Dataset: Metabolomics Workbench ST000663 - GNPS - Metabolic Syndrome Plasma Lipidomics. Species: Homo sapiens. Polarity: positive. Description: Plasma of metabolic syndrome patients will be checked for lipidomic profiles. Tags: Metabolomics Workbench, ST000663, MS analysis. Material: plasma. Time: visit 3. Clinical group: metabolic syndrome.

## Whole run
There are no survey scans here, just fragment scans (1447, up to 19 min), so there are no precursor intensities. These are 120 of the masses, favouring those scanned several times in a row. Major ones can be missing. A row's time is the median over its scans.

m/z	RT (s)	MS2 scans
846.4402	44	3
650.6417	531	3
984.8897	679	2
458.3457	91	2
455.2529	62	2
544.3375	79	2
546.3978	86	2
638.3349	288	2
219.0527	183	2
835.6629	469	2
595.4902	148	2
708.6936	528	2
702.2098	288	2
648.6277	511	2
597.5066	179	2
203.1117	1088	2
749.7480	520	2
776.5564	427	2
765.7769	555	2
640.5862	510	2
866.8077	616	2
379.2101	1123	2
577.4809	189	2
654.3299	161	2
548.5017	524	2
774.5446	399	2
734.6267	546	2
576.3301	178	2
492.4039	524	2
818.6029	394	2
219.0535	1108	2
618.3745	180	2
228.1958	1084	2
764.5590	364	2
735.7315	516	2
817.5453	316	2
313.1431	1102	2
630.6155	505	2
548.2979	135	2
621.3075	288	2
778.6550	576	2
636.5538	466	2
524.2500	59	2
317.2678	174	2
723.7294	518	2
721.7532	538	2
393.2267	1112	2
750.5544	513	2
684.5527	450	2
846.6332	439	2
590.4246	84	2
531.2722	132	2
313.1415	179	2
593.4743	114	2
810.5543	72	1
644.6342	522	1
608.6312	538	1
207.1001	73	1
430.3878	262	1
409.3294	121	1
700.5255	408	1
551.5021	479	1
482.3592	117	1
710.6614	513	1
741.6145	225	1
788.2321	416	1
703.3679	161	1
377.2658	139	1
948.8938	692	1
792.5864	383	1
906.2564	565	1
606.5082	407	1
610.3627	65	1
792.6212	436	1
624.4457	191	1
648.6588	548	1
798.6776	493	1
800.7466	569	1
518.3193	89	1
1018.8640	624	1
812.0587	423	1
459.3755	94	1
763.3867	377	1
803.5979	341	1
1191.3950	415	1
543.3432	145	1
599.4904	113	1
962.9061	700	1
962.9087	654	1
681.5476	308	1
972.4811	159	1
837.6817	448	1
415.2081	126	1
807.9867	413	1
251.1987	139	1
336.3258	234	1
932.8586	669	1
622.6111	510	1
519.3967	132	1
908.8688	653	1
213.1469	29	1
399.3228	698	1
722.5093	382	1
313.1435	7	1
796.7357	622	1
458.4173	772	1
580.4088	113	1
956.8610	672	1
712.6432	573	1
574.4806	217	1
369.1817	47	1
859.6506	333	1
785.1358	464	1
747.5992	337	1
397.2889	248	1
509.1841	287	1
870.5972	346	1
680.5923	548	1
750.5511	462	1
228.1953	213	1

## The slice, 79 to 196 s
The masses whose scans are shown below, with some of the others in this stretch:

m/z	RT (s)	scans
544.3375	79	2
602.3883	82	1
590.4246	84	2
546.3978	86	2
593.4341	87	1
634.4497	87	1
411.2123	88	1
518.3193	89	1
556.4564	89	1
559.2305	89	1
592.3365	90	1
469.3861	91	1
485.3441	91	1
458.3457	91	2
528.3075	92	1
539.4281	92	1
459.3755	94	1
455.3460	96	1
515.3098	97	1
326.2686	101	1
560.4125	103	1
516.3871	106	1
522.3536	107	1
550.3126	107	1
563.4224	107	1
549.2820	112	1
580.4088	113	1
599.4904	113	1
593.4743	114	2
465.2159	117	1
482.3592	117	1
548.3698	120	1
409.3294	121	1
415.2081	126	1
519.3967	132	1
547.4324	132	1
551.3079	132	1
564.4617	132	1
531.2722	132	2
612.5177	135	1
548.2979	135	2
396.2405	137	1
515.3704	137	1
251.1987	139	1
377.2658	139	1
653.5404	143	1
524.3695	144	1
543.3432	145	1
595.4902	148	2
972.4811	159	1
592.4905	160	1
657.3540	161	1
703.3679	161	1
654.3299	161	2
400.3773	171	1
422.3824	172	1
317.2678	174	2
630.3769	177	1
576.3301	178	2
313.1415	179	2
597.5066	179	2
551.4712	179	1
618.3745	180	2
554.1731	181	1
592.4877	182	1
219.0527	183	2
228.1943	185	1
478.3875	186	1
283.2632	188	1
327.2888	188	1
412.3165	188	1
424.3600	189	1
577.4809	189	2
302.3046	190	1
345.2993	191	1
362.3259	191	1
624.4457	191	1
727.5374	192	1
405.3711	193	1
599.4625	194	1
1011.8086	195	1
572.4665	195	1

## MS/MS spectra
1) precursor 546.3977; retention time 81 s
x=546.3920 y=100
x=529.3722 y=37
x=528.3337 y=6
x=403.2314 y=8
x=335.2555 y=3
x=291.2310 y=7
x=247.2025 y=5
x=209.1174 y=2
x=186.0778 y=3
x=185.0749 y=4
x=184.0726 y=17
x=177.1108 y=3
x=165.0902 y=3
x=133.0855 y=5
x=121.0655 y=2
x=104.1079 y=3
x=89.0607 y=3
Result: Neutral losses: NH3 to 529.3722. By mass alone: 121.0655 C8H9O+, 104.1079 C5H14NO+, 89.0607 C4H9O2+.

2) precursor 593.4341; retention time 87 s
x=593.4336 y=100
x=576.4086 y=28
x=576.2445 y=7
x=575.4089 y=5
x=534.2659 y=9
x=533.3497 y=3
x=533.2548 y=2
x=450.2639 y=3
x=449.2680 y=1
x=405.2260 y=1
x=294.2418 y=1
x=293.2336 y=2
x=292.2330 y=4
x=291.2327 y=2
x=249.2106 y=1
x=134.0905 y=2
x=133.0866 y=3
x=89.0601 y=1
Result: Neutral losses: NH3 to 576.4086. By mass alone: 133.0866 C6H13O3+.

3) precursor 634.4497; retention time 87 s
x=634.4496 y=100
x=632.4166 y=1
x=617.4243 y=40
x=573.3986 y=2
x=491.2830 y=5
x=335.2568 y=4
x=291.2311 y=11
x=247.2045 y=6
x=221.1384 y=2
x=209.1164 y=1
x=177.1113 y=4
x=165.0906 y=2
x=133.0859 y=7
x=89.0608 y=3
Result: Tentatively Nonoxynol-9, CCCCCCCCCc1ccc(OCCOCCOCCOCCOCCOCCOCCOCCOCCO)cc1 (C33H60O10, [M+NH4]+). Class: Phenol ethers.
Ranked candidates for C33H60O10 [M+NH4]+:
- Nonoxynol-9, CCCCCCCCCc1ccc(OCCOCCOCCOCCOCCOCCOCCOCCOCCO)cc1: 64%
- CCC(C)CCC(CC)c1ccc(OCCOCCOCCOCCOCCOCCOCCOCCOCCO)cc1: 7%
- CCC(C)CC(C)(CC)c1ccc(OCCOCCOCCOCCOCCOCCOCCOCCOCCO)cc1: 6%
- CCCCCCC(C)(C)c1ccc(OCCOCCOCCOCCOCCOCCOCCOCCOCCO)cc1: 4%
- something else: 19%
Assigned peaks:
- m/z 133.0859 C6H13O3+
- m/z 165.0906 C10H13O2+
- m/z 177.1113 C8H17O4+
- m/z 221.1384 C10H21O5+
- m/z 247.2045 C17H27O+
- m/z 291.2311 C19H31O2+
- m/z 335.2568 C21H35O3+
- m/z 491.2830 C24H43O10+
- m/z 617.4243 C33H61O10+ (NH3 lost)
- m/z 634.4496 C33H64NO10+ precursor

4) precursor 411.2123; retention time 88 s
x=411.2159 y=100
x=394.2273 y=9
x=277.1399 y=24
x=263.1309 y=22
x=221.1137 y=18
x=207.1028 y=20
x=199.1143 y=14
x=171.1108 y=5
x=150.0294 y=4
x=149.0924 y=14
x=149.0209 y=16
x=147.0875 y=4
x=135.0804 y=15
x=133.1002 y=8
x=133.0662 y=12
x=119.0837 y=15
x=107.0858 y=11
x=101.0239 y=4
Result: By mass alone: 150.0294 C6H4N3O2+, 107.0858 C8H11+, 101.0239 C4H5O3+.

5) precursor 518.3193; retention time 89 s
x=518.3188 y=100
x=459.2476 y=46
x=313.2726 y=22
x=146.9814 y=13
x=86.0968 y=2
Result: A weak lead: LPC 16:0, C24H50NO7P, [M+Na]+.
Assigned peaks:
- m/z 146.9814 C2H5NaO4P+
- m/z 313.2726 C19H37O3+
- m/z 459.2476 C21H41NaO7P+ (C3H9N lost)
- m/z 518.3188 C24H50NNaO7P+ precursor

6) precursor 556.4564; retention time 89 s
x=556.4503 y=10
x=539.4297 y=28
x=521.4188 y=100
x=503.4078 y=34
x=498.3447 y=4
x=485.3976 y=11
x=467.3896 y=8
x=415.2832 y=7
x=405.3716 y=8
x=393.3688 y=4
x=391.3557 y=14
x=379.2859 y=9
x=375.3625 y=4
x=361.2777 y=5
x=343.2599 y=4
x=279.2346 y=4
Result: Best ion formula, uncertain: C32H62NO6+.
Ranked candidates for C32H58O6 [M+NH4]+:
- 13,20-dioxodotriacontanedioic acid, O=C(O)CCCCCCCCCCCC(=O)CCCCCCC(=O)CCCCCCCCCCCC(=O)O: 34%
- something else: 66%
Assigned peaks:
- m/z 375.3625 C26H47O+
- m/z 391.3557 C26H47O2+
- m/z 405.3716 C27H49O2+
- m/z 467.3896 C32H51O2+
- m/z 485.3976 C32H53O3+
- m/z 503.4078 C32H55O4+ (2 H2O + NH3 lost)
- m/z 521.4188 C32H57O5+ (H2O + NH3 lost)
- m/z 539.4297 C32H59O6+ (NH3 lost)
- m/z 556.4503 C32H62NO6+ precursor

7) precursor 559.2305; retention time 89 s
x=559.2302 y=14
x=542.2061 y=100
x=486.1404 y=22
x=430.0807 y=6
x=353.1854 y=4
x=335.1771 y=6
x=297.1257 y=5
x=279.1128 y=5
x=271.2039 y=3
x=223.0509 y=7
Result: Neutral losses: NH3 to 542.2061. Tentative formulas, best first: C25H39N2O10S+ 0.19; C32H32N4NaO4+ 0.11; C28H36ClN4O6+ 0.10.

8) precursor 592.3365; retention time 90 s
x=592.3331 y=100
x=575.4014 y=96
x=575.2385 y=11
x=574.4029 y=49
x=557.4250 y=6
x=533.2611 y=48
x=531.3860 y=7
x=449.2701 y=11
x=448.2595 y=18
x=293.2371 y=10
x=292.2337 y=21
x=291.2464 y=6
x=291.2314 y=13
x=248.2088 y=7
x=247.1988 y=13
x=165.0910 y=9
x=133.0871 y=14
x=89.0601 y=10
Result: Best ion formula, uncertain: C30H52NNaO7P+. This ion alone may not settle the call.

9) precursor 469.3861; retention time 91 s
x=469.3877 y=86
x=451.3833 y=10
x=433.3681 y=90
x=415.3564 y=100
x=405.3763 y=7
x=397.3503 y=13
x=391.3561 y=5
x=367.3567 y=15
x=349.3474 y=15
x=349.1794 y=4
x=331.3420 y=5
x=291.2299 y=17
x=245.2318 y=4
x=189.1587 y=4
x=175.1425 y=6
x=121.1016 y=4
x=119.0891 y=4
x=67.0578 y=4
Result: C28H53O5+; most likely C28H52O5 as [M+H]+. No structure assigned.
Assigned peaks:
- m/z 121.1016 C9H13+
- m/z 349.3474 C24H45O+
- m/z 367.3567 C24H47O2+
- m/z 391.3561 C26H47O2+ (C2H6O3 lost)
- m/z 415.3564 C28H47O2+ (3 H2O lost)
- m/z 433.3681 C28H49O3+ (2 H2O lost)
- m/z 469.3877 C28H53O5+ precursor

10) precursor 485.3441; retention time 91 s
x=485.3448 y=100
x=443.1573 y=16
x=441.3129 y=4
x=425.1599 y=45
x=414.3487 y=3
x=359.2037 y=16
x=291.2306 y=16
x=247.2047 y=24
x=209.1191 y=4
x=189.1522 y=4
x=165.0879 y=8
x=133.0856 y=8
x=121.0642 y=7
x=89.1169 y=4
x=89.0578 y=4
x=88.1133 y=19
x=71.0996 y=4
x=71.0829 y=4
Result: C27H49O7+; most likely C27H48O7 as [M+H]+. No structure assigned.

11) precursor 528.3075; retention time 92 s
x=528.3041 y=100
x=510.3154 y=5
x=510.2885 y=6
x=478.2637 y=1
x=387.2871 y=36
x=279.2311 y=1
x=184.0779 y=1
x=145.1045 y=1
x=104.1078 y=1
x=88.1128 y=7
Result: LPE 22:5, C27H46NO7P, [M+H]+; lysophosphatidylethanolamine by its class-specific fragments.
Assigned peaks:
- m/z 88.1128 C5H14N+
- m/z 387.2871 C25H39O3+
- m/z 528.3041 C27H47NO7P+ precursor

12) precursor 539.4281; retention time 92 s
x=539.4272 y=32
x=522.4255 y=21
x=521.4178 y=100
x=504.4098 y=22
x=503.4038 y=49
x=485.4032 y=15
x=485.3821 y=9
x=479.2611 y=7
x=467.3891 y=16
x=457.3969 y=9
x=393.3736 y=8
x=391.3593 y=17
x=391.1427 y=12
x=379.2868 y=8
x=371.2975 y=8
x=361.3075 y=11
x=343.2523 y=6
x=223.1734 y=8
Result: Best ion formula, uncertain: C32H59O6+.
Ranked candidates for C32H58O6 [M+H]+:
- 13,20-dioxodotriacontanedioic acid, O=C(O)CCCCCCCCCCCC(=O)CCCCCCC(=O)CCCCCCCCCCCC(=O)O: 10%
- something else: 90%
Assigned peaks:
- m/z 361.3075 C24H41O2+
- m/z 391.3593 C26H47O2+
- m/z 393.3736 C26H49O2+
- m/z 467.3891 C32H51O2+
- m/z 485.3821 C28H53O6+ (C4H6 lost)
- m/z 521.4178 C32H57O5+ (H2O lost)
- m/z 522.4255 C32H58O5+•
- m/z 539.4272 C32H59O6+ precursor

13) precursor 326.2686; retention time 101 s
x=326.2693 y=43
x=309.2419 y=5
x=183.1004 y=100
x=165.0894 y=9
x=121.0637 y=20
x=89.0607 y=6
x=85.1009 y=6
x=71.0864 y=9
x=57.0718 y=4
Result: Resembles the [M+NH4]+ spectrum of MG 18:3 (m/z 370.2952); the precursor differs by -C2H4O. That gives C19H32O3 ([M+NH4]+). The link is tentative.
Assigned peaks:
- m/z 71.0864 C5H11+
- m/z 85.1009 C6H13+
- m/z 121.0637 C8H9O+
- m/z 183.1004 C10H15O3+
- m/z 326.2693 C19H36NO3+ precursor

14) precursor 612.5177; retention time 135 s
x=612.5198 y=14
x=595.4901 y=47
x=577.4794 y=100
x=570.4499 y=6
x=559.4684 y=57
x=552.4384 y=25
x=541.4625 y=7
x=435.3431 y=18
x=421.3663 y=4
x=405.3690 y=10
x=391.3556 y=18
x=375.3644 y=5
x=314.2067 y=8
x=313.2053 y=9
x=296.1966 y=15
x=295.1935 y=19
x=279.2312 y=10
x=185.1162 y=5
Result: C36H70NO6+; most likely C36H66O6 as [M+NH4]+. No structure assigned.
Assigned peaks:
- m/z 185.1162 C10H17O3+
- m/z 279.2312 C18H31O2+
- m/z 296.1966 C17H28O4+•
- m/z 375.3644 C26H47O+
- m/z 391.3556 C26H47O2+
- m/z 421.3663 C27H49O3+
- m/z 541.4625 C36H61O3+
- m/z 552.4384 C33H60O6+•
- m/z 559.4684 C36H63O4+ (2 H2O + NH3 lost)
- m/z 577.4794 C36H65O5+ (H2O + NH3 lost)
- m/z 595.4901 C36H67O6+ (NH3 lost)
- m/z 612.5198 C36H70NO6+ precursor

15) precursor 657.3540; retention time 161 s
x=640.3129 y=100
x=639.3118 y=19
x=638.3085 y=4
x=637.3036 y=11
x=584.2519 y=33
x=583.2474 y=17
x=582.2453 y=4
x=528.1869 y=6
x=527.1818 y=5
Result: Tentative formulas, best first: C37H54O8P+ 0.12.

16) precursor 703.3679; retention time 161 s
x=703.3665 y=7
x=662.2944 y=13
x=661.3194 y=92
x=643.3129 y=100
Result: Tentative formulas, best first: C38H55O12+ 0.15.

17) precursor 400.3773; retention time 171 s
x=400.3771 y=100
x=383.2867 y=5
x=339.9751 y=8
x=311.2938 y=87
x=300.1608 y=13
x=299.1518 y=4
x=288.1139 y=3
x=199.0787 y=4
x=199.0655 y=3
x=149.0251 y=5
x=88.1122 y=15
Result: Tentative formulas, best first: C24H50NO3+ 0.56. If right, neutral C24H49NO3, [M+H]+. Assuming C24H50NO3+: fragments: 311.2938 C20H39O2+, 88.1122 C5H14N+.

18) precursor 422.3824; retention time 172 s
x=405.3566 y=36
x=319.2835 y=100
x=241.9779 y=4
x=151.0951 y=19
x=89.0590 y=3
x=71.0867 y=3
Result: C23H52NO5+; most likely C23H48O5 as [M+NH4]+. No structure assigned.
Assigned peaks:
- m/z 319.2835 C18H39O4+
- m/z 405.3566 C23H49O5+ (NH3 lost)

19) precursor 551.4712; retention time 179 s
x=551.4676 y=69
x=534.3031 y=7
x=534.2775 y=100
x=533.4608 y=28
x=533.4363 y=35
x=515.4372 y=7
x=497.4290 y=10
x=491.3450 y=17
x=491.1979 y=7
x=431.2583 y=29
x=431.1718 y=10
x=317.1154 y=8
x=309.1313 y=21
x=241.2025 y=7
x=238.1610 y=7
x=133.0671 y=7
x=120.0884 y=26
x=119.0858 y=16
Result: Neutral losses: H2O to 533.4608. By mass alone: 119.0858 C9H11+.

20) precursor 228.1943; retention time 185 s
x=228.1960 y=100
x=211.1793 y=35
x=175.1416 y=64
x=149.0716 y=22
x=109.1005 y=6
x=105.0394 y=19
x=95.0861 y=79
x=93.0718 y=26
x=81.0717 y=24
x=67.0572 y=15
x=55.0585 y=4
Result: The ion is C13H26NO2+. Some main peaks are unassigned, so the spectrum may be mixed.

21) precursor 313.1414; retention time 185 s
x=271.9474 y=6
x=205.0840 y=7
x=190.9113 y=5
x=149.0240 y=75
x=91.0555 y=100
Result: The ion is C19H21O4+. This scan alone may not settle the call.

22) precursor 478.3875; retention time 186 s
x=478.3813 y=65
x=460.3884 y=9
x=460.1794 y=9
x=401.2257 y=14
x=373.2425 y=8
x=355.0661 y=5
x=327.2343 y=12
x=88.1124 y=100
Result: By mass alone: 88.1124 C5H14N+. Tentative formulas, best first: C29H52NO4+ 0.17.

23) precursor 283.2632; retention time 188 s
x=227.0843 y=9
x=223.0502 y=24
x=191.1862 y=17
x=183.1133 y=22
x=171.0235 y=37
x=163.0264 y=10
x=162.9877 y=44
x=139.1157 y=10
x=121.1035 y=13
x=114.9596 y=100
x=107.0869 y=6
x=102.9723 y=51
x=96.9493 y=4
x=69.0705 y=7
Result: Best ion formula, uncertain: C18H35O2+. Possibly formed in the source. Some main peaks are unassigned, so the spectrum may be mixed.

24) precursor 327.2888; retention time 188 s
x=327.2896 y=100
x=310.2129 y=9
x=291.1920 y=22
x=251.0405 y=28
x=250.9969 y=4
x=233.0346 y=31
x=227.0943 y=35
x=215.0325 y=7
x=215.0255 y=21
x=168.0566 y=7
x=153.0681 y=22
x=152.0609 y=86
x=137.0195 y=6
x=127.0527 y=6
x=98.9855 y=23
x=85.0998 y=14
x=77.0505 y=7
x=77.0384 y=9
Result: Best ion formula, uncertain: C20H39O3+. This scan alone may not settle the call.

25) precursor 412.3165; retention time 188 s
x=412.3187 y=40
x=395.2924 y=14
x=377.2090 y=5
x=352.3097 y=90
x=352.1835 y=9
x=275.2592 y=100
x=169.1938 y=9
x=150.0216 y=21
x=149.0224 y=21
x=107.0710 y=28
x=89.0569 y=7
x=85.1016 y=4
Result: Neutral losses: NH3 to 395.2924. Tentative formulas, best first: C22H42N3O4+ 0.84. If right, neutral C22H41N3O4, [M+H]+. Assuming C22H42N3O4+: peaks explained: 395.2924 C22H39N2O4+, 275.2592 C16H35O3+, 149.0224 C8H5O3+, 107.0710 C4H11O3+, 85.1016 C6H13+.

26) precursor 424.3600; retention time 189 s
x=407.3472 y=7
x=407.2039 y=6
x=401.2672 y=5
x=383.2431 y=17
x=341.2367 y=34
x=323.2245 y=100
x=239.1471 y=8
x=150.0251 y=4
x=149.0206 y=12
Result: Best ion formula, uncertain: C22H50NO6+. Some main peaks are unassigned, so the spectrum may be mixed.

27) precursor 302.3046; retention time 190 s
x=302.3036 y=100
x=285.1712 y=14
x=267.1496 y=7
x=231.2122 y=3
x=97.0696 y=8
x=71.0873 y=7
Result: The ion is C18H40NO2+.

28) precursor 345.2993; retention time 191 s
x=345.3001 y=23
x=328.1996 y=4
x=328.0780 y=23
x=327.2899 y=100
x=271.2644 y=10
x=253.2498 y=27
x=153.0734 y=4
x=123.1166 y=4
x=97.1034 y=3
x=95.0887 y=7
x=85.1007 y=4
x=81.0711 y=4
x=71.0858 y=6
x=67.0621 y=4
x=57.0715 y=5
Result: A weak lead: MG 17:0, C20H40O4, [M+H]+. This scan alone may not settle the call.
Assigned peaks:
- m/z 71.0858 C5H11+
- m/z 85.1007 C6H13+
- m/z 123.1166 C9H15+
- m/z 271.2644 C17H35O2+ (C3H6O2 lost)
- m/z 327.2899 C20H39O3+ (H2O lost)
- m/z 345.3001 C20H41O4+ precursor

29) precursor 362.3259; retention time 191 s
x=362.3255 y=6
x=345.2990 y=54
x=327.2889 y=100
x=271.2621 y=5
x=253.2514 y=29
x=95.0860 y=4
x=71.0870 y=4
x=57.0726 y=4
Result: Elutes with scan 28, and together they fit one molecule, C20H40O4, as [M+H]+ there and [M+NH4]+ here. Probably MG 17:0, C20H40O4, as [M+NH4]+.
Assigned peaks:
- m/z 253.2514 C17H33O+
- m/z 271.2621 C17H35O2+ (C3H9NO2 lost)
- m/z 327.2889 C20H39O3+ (H2O + NH3 lost)
- m/z 345.2990 C20H41O4+ (NH3 lost)
- m/z 362.3255 C20H44NO4+ precursor

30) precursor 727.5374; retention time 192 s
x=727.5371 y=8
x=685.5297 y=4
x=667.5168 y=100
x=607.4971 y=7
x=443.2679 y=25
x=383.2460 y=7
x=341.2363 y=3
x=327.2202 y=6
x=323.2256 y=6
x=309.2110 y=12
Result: Neutral losses: C2H4O2 to 667.5168. Tentative formulas, best first: C38H81O8P2+ 0.20; C40H76N2O7P+ 0.17.

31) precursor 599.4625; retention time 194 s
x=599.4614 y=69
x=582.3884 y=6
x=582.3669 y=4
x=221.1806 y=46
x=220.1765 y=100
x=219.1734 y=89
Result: Best ion formula, uncertain: C36H64NaO5+. This ion alone may not settle the call.

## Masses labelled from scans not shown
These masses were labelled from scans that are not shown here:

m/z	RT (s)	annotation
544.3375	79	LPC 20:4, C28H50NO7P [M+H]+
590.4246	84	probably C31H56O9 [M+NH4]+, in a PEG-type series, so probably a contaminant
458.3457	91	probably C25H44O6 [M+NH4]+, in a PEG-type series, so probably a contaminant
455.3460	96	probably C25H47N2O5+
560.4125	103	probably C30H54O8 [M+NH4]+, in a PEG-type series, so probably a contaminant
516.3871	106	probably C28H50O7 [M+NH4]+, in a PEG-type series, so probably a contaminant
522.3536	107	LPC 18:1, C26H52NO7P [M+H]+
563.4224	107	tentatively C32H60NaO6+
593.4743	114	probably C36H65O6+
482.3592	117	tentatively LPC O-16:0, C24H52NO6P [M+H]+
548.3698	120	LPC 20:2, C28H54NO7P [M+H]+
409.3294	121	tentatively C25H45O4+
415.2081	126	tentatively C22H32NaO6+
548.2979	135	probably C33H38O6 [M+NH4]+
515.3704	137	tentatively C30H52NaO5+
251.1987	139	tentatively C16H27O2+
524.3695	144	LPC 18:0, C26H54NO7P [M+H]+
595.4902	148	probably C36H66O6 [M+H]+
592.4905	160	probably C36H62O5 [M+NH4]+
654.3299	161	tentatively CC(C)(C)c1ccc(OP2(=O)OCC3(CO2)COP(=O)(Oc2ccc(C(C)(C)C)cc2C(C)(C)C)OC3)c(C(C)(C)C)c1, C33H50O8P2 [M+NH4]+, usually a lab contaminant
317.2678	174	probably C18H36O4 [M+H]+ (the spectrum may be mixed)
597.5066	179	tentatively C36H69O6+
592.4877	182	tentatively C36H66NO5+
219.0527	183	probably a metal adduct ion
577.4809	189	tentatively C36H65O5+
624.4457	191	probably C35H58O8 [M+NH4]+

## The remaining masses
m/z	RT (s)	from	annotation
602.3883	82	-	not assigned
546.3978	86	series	probably a PEG-type polymer or detergent, one of a series 44.026 Da apart in neutral mass
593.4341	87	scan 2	not assigned
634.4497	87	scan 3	tentatively Nonoxynol-9, C33H60O10 [M+NH4]+, usually a lab contaminant
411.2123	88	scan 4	not assigned
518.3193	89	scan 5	tentatively LPC 16:0, C24H50NO7P [M+Na]+
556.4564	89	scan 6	tentatively C32H62NO6+
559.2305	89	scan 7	not assigned
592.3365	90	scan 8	tentatively C30H52NNaO7P+
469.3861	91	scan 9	probably C28H52O5 [M+H]+
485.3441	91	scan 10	probably C27H48O7 [M+H]+
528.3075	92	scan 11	LPE 22:5, C27H46NO7P [M+H]+
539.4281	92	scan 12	tentatively C32H59O6+
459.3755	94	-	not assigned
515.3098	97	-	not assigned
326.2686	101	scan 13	probably C19H32O3 [M+NH4]+, in a PEG-type series, so probably a contaminant
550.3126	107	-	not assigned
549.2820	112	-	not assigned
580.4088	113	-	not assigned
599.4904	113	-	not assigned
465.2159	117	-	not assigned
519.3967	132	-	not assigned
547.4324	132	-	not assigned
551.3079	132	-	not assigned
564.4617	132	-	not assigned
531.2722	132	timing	probably [M+H]+ of the molecule that gives 548.2979 (C33H38O6)
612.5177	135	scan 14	probably C36H66O6 [M+NH4]+
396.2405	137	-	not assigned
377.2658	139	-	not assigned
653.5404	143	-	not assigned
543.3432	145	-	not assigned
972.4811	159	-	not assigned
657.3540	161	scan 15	not assigned
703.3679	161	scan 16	not assigned
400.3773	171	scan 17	not assigned
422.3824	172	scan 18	probably C23H48O5 [M+NH4]+
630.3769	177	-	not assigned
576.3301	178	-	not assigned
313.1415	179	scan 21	probably C19H21O4+
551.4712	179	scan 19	not assigned
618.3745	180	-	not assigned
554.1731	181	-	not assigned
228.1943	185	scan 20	probably C13H26NO2+ (the spectrum may be mixed)
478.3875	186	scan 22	not assigned
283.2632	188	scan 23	tentatively C18H35O2+ (the spectrum may be mixed)
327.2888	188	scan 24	tentatively C20H39O3+
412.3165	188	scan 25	not assigned
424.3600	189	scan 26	tentatively C22H50NO6+ (the spectrum may be mixed)
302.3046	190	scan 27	probably C18H40NO2+
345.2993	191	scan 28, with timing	probably [M+H]+ of the molecule that gives 362.3259 (likely MG 17:0)
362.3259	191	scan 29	likely MG 17:0, C20H40O4 [M+NH4]+
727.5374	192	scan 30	not assigned
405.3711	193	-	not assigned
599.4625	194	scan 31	tentatively C36H64NaO5+
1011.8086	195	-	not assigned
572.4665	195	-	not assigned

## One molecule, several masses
- At 135 s, 2 masses probably come from one molecule, C33H38O6: 548.2979 [M+NH4]+ and 531.2722 [M+H]+.
- At 191 s, 2 masses probably come from one molecule, likely MG 17:0 (C20H40O4): 362.3259 [M+NH4]+ and 345.2993 [M+H]+.